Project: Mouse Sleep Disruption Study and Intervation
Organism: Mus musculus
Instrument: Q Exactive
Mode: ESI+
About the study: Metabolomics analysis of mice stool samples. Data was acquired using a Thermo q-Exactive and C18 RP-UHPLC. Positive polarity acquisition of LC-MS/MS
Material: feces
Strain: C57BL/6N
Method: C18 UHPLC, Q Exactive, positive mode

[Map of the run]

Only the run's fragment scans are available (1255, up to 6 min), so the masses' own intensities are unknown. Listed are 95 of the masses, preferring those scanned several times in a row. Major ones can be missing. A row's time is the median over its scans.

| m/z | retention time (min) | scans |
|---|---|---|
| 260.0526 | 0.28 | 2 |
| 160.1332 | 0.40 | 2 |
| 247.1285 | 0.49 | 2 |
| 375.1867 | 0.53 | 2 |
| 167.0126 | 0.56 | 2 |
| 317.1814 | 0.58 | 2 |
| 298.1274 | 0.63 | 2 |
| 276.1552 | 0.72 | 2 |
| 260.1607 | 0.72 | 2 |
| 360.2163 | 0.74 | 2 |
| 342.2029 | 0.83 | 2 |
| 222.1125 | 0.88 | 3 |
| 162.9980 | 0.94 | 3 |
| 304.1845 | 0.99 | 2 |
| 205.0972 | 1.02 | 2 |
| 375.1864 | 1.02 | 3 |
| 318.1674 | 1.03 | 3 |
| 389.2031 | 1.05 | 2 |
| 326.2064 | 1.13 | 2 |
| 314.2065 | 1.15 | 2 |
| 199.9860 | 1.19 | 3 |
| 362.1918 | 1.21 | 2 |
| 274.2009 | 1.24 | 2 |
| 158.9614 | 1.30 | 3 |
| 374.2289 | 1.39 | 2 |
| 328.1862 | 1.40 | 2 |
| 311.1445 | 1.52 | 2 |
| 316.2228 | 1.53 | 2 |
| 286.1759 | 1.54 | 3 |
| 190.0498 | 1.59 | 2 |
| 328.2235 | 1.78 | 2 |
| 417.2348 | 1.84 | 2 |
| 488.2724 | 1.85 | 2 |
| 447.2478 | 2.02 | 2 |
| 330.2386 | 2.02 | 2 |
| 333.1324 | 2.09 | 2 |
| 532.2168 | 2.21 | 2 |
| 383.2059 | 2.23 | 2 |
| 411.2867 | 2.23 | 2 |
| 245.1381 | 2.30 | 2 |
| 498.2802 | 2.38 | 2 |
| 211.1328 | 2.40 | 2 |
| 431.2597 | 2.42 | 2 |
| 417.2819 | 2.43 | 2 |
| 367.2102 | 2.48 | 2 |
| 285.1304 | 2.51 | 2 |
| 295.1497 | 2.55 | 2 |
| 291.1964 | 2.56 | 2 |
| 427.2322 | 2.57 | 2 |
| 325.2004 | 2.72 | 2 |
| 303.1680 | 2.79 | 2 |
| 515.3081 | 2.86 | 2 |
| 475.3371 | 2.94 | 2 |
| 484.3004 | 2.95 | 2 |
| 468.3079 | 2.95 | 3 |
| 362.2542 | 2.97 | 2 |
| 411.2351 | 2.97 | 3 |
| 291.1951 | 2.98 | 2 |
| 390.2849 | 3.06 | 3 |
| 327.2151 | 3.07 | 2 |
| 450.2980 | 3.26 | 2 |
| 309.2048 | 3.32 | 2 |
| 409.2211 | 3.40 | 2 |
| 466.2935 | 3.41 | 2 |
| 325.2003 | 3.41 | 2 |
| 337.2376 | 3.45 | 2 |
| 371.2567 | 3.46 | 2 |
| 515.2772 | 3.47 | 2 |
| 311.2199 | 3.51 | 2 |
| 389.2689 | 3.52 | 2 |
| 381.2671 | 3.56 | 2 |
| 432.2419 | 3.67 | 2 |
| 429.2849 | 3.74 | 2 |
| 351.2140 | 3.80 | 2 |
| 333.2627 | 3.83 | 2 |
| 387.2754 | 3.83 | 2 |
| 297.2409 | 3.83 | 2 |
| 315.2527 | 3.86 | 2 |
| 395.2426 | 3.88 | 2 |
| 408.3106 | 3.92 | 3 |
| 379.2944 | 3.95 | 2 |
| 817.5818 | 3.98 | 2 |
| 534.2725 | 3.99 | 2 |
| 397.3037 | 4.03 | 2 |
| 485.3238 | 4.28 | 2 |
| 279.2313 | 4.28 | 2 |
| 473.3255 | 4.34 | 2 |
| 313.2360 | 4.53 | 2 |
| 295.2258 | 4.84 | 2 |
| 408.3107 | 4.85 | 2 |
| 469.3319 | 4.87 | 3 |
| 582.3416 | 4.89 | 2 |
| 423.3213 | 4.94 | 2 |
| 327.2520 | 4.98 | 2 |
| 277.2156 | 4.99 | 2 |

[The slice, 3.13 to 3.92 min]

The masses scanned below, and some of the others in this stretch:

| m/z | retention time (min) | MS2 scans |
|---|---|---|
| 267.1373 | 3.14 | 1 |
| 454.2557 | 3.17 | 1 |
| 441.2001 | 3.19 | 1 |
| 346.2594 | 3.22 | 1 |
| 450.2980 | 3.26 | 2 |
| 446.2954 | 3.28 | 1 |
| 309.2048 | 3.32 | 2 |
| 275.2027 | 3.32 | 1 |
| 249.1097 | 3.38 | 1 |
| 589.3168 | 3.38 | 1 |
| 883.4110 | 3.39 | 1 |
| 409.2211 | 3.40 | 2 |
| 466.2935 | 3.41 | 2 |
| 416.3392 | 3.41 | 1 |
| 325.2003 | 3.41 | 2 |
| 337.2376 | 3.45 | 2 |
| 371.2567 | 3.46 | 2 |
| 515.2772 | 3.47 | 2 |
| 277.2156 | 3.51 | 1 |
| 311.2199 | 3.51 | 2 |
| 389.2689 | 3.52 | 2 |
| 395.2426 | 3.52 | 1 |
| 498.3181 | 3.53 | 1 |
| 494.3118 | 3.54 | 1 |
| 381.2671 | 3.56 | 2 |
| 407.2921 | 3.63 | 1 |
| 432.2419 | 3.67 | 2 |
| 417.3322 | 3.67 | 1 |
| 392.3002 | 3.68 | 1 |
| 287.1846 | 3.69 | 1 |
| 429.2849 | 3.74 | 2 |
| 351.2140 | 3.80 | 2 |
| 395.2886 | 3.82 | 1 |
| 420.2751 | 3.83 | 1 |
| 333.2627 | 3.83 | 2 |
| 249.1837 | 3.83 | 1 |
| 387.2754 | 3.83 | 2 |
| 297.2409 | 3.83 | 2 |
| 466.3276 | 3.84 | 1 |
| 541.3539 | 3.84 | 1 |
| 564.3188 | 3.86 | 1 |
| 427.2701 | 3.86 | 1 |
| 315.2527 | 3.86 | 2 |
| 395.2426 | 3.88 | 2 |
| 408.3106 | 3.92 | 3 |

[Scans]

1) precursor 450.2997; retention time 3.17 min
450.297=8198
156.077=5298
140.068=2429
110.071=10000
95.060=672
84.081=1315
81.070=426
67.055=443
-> Low-mass fragments fit 95.060 C5H7N2+, 84.081 C5H10N+.

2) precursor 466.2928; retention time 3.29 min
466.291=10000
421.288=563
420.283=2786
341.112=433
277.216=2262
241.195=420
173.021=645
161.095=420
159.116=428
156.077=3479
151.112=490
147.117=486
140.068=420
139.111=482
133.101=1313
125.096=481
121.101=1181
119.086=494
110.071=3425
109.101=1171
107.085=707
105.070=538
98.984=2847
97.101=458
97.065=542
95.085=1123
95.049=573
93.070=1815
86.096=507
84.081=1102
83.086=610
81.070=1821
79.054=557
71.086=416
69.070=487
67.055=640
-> Low-mass fragments fit 151.112 C10H15O+, 147.117 C11H15+, 133.101 C10H13+, 119.086 C9H11+, 109.101 C8H13+, 107.085 C8H11+, 105.070 C8H9+, 97.101 C7H13+, 95.085 C7H11+, 93.070 C7H9+, 86.096 C5H12N+, 84.081 C5H10N+, 83.086 C6H11+, 81.070 C6H9+, 79.054 C6H7+, 71.086 C5H11+, 69.070 C5H9+, 67.055 C5H7+. Often a marker: 84.081 (lysine or pipecolate immonium); isomers are possible.

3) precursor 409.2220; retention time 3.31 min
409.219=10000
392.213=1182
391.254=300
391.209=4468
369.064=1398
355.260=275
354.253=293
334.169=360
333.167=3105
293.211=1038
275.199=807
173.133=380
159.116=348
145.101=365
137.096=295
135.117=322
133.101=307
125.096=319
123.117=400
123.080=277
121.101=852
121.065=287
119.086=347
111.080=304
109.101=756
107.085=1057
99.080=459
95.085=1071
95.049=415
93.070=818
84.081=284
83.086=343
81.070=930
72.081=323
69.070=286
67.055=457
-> Low-mass fragments fit 173.133 C13H17+, 159.116 C12H15+, 145.101 C11H13+, 137.096 C9H13O+, 135.117 C10H15+, 133.101 C10H13+, 123.117 C9H15+, 119.086 C9H11+, 109.101 C8H13+, 107.085 C8H11+, 95.085 C7H11+, 93.070 C7H9+, 84.081 C5H10N+, 83.086 C6H11+, 81.070 C6H9+, 72.081 C4H10N+, 69.070 C5H9+, 67.055 C5H7+.

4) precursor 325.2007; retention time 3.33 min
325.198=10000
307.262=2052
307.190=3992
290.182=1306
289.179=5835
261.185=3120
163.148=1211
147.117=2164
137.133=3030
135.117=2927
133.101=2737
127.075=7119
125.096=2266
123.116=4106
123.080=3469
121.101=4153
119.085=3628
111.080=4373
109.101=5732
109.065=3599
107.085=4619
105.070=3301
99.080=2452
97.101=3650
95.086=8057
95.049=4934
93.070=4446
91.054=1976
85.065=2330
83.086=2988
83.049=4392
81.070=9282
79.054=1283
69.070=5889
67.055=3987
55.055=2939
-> Ion formula C18H29O5+; adduct and structure open. A better scan would help confirm this. (p = 0.91).
Peak assignments: 325.198: C18H29O5+ precursor; 307.190: C18H27O4+ (loss of H2O); 289.179: C18H25O3+ (loss of 2 H2O); 261.185: C17H25O2+ (loss of CH2O2 + H2O); 163.148: C12H19+ (loss of C6H10O5); 147.117: C11H15+ (loss of C7H14O5); 137.133: C10H17+ (loss of C8H12O5); 135.117: C10H15+ (loss of C8H14O5); 133.101: C10H13+ (loss of C8H16O5); 127.075: C7H11O2+ (loss of C11H18O3); 125.096: C8H13O+; 123.116: C9H15+; 123.080: C8H11O+; 119.085: C9H11+; 111.080: C7H11O+; 109.101: C8H13+; 109.065: C7H9O+; 107.085: C8H11+; 105.070: C8H9+; 99.080: C6H11O+; 97.101: C7H13+; 95.086: C7H11+; 95.049: C6H7O+; 93.070: C7H9+; 91.054: C7H7+; 85.065: C5H9O+; 83.086: C6H11+; 83.049: C5H7O+; 81.070: C6H9+; 79.054: C6H7+; 69.070: C5H9+; 67.055: C5H7+; 55.055: C4H7+

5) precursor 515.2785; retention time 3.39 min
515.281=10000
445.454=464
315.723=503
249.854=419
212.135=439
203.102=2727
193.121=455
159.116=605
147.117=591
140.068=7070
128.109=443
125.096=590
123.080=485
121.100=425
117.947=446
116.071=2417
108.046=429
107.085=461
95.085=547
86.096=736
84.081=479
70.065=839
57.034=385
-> Low-mass fragments fit 159.116 C12H15+, 147.117 C11H15+, 116.071 C5H10NO2+, 107.085 C8H11+, 95.085 C7H11+, 86.096 C5H12N+, 84.081 C5H10N+, 70.065 C4H8N+, 57.034 C3H5O+.

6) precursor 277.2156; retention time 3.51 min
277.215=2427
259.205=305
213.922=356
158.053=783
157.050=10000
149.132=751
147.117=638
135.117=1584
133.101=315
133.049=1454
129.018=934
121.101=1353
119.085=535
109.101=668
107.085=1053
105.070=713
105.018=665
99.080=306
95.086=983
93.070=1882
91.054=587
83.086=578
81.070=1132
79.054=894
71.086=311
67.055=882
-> Ion formula C18H29O2+; adduct and structure open. Some main peaks are unassigned, so the spectrum may be mixed.

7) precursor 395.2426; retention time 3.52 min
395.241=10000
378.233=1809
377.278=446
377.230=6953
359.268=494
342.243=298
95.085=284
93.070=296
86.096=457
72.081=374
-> Tentative composition C20H36NaO6+. A better scan would help confirm this. (p = 0.67).
Peak assignments: 395.241: C20H36NaO6+ precursor; 377.230: C20H34NaO5+ (loss of H2O); 95.085: C7H11+; 93.070: C7H9+

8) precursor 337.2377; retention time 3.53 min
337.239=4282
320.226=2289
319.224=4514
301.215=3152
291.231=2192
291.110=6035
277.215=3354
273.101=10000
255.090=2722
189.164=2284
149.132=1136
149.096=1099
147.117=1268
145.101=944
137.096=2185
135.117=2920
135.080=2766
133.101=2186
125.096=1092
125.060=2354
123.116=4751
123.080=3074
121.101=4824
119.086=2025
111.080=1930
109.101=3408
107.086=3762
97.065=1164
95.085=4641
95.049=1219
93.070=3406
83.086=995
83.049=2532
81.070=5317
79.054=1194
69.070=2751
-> Ion C20H33O4+, likely [M+H]+ of C20H32O4; structure open. (p = 0.73).
Peak assignments: 337.239: C20H33O4+ precursor; 301.215: C20H29O2+ (loss of 2 H2O); 291.231: C19H31O2+ (loss of CH2O2); 277.215: C18H29O2+ (loss of C2H4O2); 189.164: C14H21+ (loss of C6H12O4); 149.132: C11H17+ (loss of C9H16O4); 149.096: C10H13O+ (loss of C10H20O3); 147.117: C11H15+ (loss of C9H18O4); 145.101: C11H13+ (loss of C9H20O4); 137.096: C9H13O+; 135.117: C10H15+; 135.080: C9H11O+; 133.101: C10H13+; 125.096: C8H13O+; 125.060: C7H9O2+; 123.116: C9H15+; 123.080: C8H11O+; 119.086: C9H11+; 111.080: C7H11O+; 109.101: C8H13+; 107.086: C8H11+; 97.065: C6H9O+; 95.085: C7H11+; 95.049: C6H7O+; 93.070: C7H9+; 83.086: C6H11+; 83.049: C5H7O+; 81.070: C6H9+; 79.054: C6H7+; 69.070: C5H9+

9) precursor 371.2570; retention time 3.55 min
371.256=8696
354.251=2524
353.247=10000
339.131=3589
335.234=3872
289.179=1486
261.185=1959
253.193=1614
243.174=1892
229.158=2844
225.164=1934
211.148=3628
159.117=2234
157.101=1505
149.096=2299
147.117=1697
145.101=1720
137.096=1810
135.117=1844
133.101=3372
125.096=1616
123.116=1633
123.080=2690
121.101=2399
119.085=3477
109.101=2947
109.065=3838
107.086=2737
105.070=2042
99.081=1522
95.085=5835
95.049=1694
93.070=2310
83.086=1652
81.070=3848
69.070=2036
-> Ion C24H35O3+, likely [M+H-2H2O]+ of C24H38O5; structure open. (p = 0.85). Likely class: Steroids and steroid derivatives.
Ranked candidates: 3-Dehydrocholic acid, CC(CCC(=O)O)C1CCC2C3C(O)CC4CC(=O)CCC4(C)C3CC(O)C12C as [M+H-2H2O]+ 0.12; 3-oxochola-4,6-dien-24-oate, CC(CCC(=O)O)C1CCC2C3C=CC4=CC(=O)CCC4(C)C3CCC12C as [M+H]+ 0.05; not listed 0.83
Peak assignments: 371.256: C24H35O3+ precursor; 353.247: C24H33O2+ (loss of H2O); 289.179: C18H25O3+ (loss of C6H10); 261.185: C17H25O2+ (loss of C7H10O); 243.174: C17H23O+ (loss of C7H12O2); 229.158: C16H21O+ (loss of C8H14O2); 225.164: C17H21+ (loss of C7H14O3); 211.148: C16H19+ (loss of C8H16O3); 159.117: C12H15+; 157.101: C12H13+; 149.096: C10H13O+; 147.117: C11H15+; 145.101: C11H13+; 137.096: C9H13O+; 135.117: C10H15+; 133.101: C10H13+; 125.096: C8H13O+; 123.116: C9H15+; 123.080: C8H11O+; 119.085: C9H11+; 109.101: C8H13+; 109.065: C7H9O+; 107.086: C8H11+; 105.070: C8H9+; 99.081: C6H11O+; 95.085: C7H11+; 95.049: C6H7O+; 93.070: C7H9+; 83.086: C6H11+; 81.070: C6H9+; 69.070: C5H9+

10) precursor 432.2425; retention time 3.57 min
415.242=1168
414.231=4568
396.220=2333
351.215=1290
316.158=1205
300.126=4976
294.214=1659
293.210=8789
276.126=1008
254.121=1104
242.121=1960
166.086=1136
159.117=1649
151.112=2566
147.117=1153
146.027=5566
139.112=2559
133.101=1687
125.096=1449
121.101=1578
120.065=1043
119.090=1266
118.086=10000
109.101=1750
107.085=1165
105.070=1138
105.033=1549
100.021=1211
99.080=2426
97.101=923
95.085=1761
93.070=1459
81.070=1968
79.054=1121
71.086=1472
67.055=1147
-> Tentative composition C21H38NO6S+. A better scan would help confirm this. (p = 0.70).
Peak assignments: 414.231: C21H36NO5S+ (loss of H2O); 396.220: C21H34NO4S+ (loss of 2 H2O); 351.215: C20H31O5+; 316.158: C15H26NO4S+ (loss of C6H12O2); 300.126: C14H22NO4S+ (loss of C7H16O2); 293.210: C18H29O3+ (loss of C3H9NO3S); 276.126: C12H22NO4S+ (loss of C9H16O2); 254.121: C13H20NO2S+ (loss of C8H18O4); 242.121: C12H20NO2S+ (loss of C9H18O4); 166.086: C9H12NO2+; 159.117: C12H15+; 151.112: C10H15O+; 147.117: C11H15+; 146.027: C5H8NO2S+; 139.112: C9H15O+; 133.101: C10H13+; 125.096: C8H13O+; 120.065: C4H10NO3+; 118.086: C5H12NO2+; 109.101: C8H13+; 107.085: C8H11+; 105.070: C8H9+; 105.033: C7H5O+; 100.021: C4H6NS+; 99.080: C6H11O+; 97.101: C7H13+; 95.085: C7H11+; 93.070: C7H9+; 81.070: C6H9+; 79.054: C6H7+; 71.086: C5H11+; 67.055: C5H7+

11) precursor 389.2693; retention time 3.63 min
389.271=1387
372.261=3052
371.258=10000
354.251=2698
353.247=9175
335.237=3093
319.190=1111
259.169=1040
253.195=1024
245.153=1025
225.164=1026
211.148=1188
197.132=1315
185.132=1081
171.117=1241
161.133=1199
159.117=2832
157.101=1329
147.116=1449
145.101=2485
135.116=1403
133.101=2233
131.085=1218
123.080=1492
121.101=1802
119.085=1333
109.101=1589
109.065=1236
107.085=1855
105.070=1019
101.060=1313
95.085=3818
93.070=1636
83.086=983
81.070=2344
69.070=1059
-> Comes out with scan 9, and the two masses fit one molecule, C24H38O5, as [M+H-2H2O]+ there and [M+H-H2O]+ here. The ion is then C24H37O4+.
Ranked candidates: 3beta,7alpha,12alpha-Trihydroxychol-5-en-24-oic Acid, CC(CCC(=O)O)C1CCC2C3C(O)C=C4CC(O)CCC4(C)C3CC(O)C12C as [M+H-H2O]+ 0.11; CC(CCC(=O)O)C1CCC2C3C(O)C(O)C4CC(O)CCC4(C)C3CC(O)C12C as [M+H-2H2O]+ 0.05; CC(CCC(=O)O)C1CCC2C3C(=O)C(O)C4CC(O)CCC4(C)C3CCC12C as [M+H-H2O]+ 0.04; not listed 0.80
Peak assignments: 389.271: C24H37O4+ precursor; 371.258: C24H35O3+ (loss of H2O); 353.247: C24H33O2+ (loss of 2 H2O); 335.237: C24H31O+ (loss of 3 H2O); 319.190: C19H27O4+ (loss of C5H10); 259.169: C17H23O2+ (loss of C7H14O2); 253.195: C19H25+ (loss of C5H12O4); 245.153: C16H21O2+ (loss of C8H16O2); 225.164: C17H21+ (loss of C7H16O4); 211.148: C16H19+ (loss of C8H18O4); 197.132: C15H17+ (loss of C9H20O4); 185.132: C14H17+; 171.117: C13H15+; 161.133: C12H17+; 159.117: C12H15+; 157.101: C12H13+; 147.116: C11H15+; 145.101: C11H13+; 135.116: C10H15+; 133.101: C10H13+; 131.085: C10H11+; 123.080: C8H11O+; 119.085: C9H11+; 109.101: C8H13+; 109.065: C7H9O+; 107.085: C8H11+; 105.070: C8H9+; 101.060: C5H9O2+; 95.085: C7H11+; 93.070: C7H9+; 83.086: C6H11+; 81.070: C6H9+; 69.070: C5H9+

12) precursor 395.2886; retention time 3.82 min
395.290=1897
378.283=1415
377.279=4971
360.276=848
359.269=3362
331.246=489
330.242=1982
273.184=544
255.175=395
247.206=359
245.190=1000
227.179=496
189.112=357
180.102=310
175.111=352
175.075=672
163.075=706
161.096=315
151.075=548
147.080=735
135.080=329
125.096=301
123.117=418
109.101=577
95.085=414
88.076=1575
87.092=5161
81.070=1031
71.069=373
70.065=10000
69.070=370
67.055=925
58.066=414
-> Ion C22H39N2O4+, likely [M+H]+ of C22H38N2O4; structure open. (p = 0.84).
Peak assignments: 395.290: C22H39N2O4+ precursor; 377.279: C22H37N2O3+ (loss of H2O); 359.269: C22H35N2O2+ (loss of 2 H2O); 330.242: C21H32NO2+; 245.190: C17H25O+ (loss of C5H14N2O3); 175.075: C11H11O2+; 163.075: C10H11O2+; 151.075: C9H11O2+; 147.080: C10H11O+; 123.117: C9H15+; 109.101: C8H13+; 95.085: C7H11+; 88.076: C4H10NO+; 87.092: C4H11N2+; 81.070: C6H9+; 70.065: C4H8N+; 67.055: C5H7+; 58.066: C3H8N+

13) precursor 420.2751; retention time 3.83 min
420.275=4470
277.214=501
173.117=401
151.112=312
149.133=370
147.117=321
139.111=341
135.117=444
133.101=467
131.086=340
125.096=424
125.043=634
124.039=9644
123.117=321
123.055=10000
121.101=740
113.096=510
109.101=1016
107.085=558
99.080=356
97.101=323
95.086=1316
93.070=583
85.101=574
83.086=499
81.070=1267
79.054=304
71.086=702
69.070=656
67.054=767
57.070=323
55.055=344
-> Tentative composition C24H38NO5+. A better scan would help confirm this. (p = 0.80).
Peak assignments: 420.275: C24H38NO5+ precursor; 173.117: C9H17O3+; 135.117: C10H15+; 133.101: C10H13+; 125.096: C8H13O+; 113.096: C7H13O+; 109.101: C8H13+; 107.085: C8H11+; 95.086: C7H11+; 93.070: C7H9+; 85.101: C6H13+; 83.086: C6H11+; 81.070: C6H9+; 71.086: C5H11+; 69.070: C5H9+; 67.054: C5H7+

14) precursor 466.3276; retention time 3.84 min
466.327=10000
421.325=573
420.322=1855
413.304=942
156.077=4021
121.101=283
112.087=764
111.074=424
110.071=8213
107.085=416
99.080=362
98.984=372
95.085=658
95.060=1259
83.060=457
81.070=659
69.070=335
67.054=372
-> Tentative composition C25H44N3O5+. (p = 0.53).
Ranked candidates for C25H43N3O5 [M+H]+: O=C(O)CCCCCCCCCCCCCCCCCC(=O)NC(Cc1cnc[nH]1)C(=O)O (in silico) 0.10; not listed 0.90
Peak assignments: 466.327: C25H44N3O5+ precursor; 420.322: C24H42N3O3+ (loss of CH2O2); 413.304: C25H39N3O2+•; 156.077: C6H10N3O2+; 112.087: C5H10N3+; 110.071: C5H8N3+; 107.085: C8H11+; 99.080: C6H11O+; 95.085: C7H11+; 95.060: C5H7N2+; 83.060: C4H7N2+; 81.070: C6H9+; 69.070: C5H9+; 67.054: C5H7+

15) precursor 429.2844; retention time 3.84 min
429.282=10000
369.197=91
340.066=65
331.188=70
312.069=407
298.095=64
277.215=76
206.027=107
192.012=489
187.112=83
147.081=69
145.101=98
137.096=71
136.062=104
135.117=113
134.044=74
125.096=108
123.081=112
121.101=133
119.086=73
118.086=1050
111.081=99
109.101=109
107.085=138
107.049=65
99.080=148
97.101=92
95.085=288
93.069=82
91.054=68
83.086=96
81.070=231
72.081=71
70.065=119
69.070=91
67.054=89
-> Low-mass fragments fit 145.101 C11H13+, 135.117 C10H15+, 119.086 C9H11+, 118.086 C5H12NO2+, 111.081 C7H11O+, 109.101 C8H13+, 107.085 C8H11+, 97.101 C7H13+, 95.085 C7H11+, 93.069 C7H9+, 91.054 C7H7+, 83.086 C6H11+, 81.070 C6H9+, 72.081 C4H10N+, 70.065 C4H8N+, 69.070 C5H9+, 67.054 C5H7+.

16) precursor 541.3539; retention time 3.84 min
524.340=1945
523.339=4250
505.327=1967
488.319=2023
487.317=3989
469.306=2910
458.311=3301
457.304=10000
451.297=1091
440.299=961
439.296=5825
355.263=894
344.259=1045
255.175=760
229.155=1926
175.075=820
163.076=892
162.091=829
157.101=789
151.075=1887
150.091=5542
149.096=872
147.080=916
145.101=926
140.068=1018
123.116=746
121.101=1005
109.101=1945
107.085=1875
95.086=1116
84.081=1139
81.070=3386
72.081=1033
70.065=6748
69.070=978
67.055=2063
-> Low-mass fragments fit 157.101 C12H13+, 145.101 C11H13+, 123.116 C9H15+, 109.101 C8H13+, 107.085 C8H11+, 95.086 C7H11+, 84.081 C5H10N+, 81.070 C6H9+, 72.081 C4H10N+, 70.065 C4H8N+, 69.070 C5H9+, 67.055 C5H7+. Often a marker: 70.065 (proline immonium); isomers are possible.

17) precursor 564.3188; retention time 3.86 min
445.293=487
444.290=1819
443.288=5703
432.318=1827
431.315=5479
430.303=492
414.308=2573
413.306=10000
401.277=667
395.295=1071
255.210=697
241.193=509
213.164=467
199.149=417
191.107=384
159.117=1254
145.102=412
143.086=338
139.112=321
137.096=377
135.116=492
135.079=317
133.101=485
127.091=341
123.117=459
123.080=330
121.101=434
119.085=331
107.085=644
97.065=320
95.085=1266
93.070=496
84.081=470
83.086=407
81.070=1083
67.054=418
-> Tentative composition C27H50NO9S+. (p = 0.74).
Peak assignments: 443.288: C23H41NO7+•; 413.306: C24H45O3S+ (loss of C3H5NO6); 255.210: C19H27+; 213.164: C16H21+; 199.149: C15H19+; 159.117: C12H15+; 145.102: C11H13+; 135.116: C10H15+; 133.101: C10H13+; 123.117: C9H15+; 107.085: C8H11+; 95.085: C7H11+; 93.070: C7H9+; 83.086: C6H11+; 81.070: C6H9+; 67.054: C5H7+

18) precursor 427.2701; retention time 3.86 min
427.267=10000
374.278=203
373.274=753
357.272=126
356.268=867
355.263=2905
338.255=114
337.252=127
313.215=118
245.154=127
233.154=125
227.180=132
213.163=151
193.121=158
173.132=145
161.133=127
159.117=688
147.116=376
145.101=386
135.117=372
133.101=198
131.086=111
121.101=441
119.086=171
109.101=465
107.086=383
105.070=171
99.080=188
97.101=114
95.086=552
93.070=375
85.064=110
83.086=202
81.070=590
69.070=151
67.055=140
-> Low-mass fragments fit 159.117 C12H15+, 147.116 C11H15+, 145.101 C11H13+, 135.117 C10H15+, 133.101 C10H13+, 119.086 C9H11+, 109.101 C8H13+, 107.086 C8H11+, 105.070 C8H9+, 95.086 C7H11+, 93.070 C7H9+, 83.086 C6H11+, 81.070 C6H9+, 69.070 C5H9+. Formula candidates: C24H35N4O3+ 0.10.

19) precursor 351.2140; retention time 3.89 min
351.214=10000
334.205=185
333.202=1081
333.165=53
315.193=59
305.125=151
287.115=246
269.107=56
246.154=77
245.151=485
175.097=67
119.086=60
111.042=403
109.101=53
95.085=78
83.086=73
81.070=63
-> Ion C18H32NaO5+, likely [M+Na]+ of C18H32O5; structure open. (p = 0.84).
Peak assignments: 351.214: C18H32NaO5+ precursor; 333.202: C18H30NaO4+ (loss of H2O); 245.151: C14H22NaO2+ (loss of C4H10O3); 175.097: C8H15O4+ (loss of C10H17NaO); 119.086: C9H11+; 111.042: C4H8NaO2+; 109.101: C8H13+; 95.085: C7H11+; 83.086: C6H11+; 81.070: C6H9+

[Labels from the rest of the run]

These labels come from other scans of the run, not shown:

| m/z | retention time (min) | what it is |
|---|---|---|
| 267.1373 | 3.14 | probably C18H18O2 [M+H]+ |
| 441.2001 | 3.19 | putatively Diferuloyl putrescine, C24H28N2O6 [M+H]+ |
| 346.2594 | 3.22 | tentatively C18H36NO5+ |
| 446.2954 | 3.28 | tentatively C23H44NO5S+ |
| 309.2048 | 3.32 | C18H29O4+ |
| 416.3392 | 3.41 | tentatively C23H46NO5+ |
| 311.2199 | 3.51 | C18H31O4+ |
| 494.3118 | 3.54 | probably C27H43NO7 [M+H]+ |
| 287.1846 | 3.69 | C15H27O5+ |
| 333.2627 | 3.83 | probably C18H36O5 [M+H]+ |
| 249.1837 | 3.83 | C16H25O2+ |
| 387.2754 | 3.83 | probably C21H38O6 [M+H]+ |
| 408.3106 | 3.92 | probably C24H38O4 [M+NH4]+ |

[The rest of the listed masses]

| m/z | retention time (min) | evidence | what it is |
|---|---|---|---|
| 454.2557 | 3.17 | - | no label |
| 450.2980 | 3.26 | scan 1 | no label |
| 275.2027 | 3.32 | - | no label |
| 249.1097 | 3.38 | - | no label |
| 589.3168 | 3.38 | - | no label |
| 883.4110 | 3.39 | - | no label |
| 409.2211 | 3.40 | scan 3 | no label |
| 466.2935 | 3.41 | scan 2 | no label |
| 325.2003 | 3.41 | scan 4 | probably C18H29O5+ |
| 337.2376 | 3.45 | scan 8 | probably C20H32O4 [M+H]+ |
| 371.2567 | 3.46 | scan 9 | probably C24H38O5 [M+H-2H2O]+ |
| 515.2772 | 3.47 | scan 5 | no label |
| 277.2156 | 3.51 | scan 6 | probably C18H29O2+ (the spectrum may be mixed) |
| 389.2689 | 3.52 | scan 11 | probably C24H40O6 [M+H-2H2O]+ |
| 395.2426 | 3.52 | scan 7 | tentatively C20H36NaO6+ |
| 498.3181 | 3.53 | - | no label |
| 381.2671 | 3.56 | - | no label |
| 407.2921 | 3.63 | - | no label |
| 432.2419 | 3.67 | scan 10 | tentatively C21H38NO6S+ |
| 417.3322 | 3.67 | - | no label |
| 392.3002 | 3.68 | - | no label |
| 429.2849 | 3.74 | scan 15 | no label |
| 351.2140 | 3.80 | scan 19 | probably C18H32O5 [M+Na]+ |
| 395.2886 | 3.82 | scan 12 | probably C22H38N2O4 [M+H]+ |
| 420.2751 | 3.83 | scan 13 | tentatively C24H38NO5+ |
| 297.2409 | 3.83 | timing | probably [M+H-2H2O]+ of the molecule that gives 333.2627 (C18H36O5) |
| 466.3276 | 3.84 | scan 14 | tentatively C25H44N3O5+ |
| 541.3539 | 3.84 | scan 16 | no label |
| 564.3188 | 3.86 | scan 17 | tentatively C27H50NO9S+ |
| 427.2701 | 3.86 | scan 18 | no label |
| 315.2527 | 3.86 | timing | probably [M+H-H2O]+ of the molecule that gives 333.2627 (C18H36O5) |
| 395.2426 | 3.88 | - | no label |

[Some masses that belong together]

- At 3.83 min, 3 masses probably come from one molecule, C18H36O5: 333.2627 [M+H]+, 315.2527 [M+H-H2O]+ and 297.2409 [M+H-2H2O]+.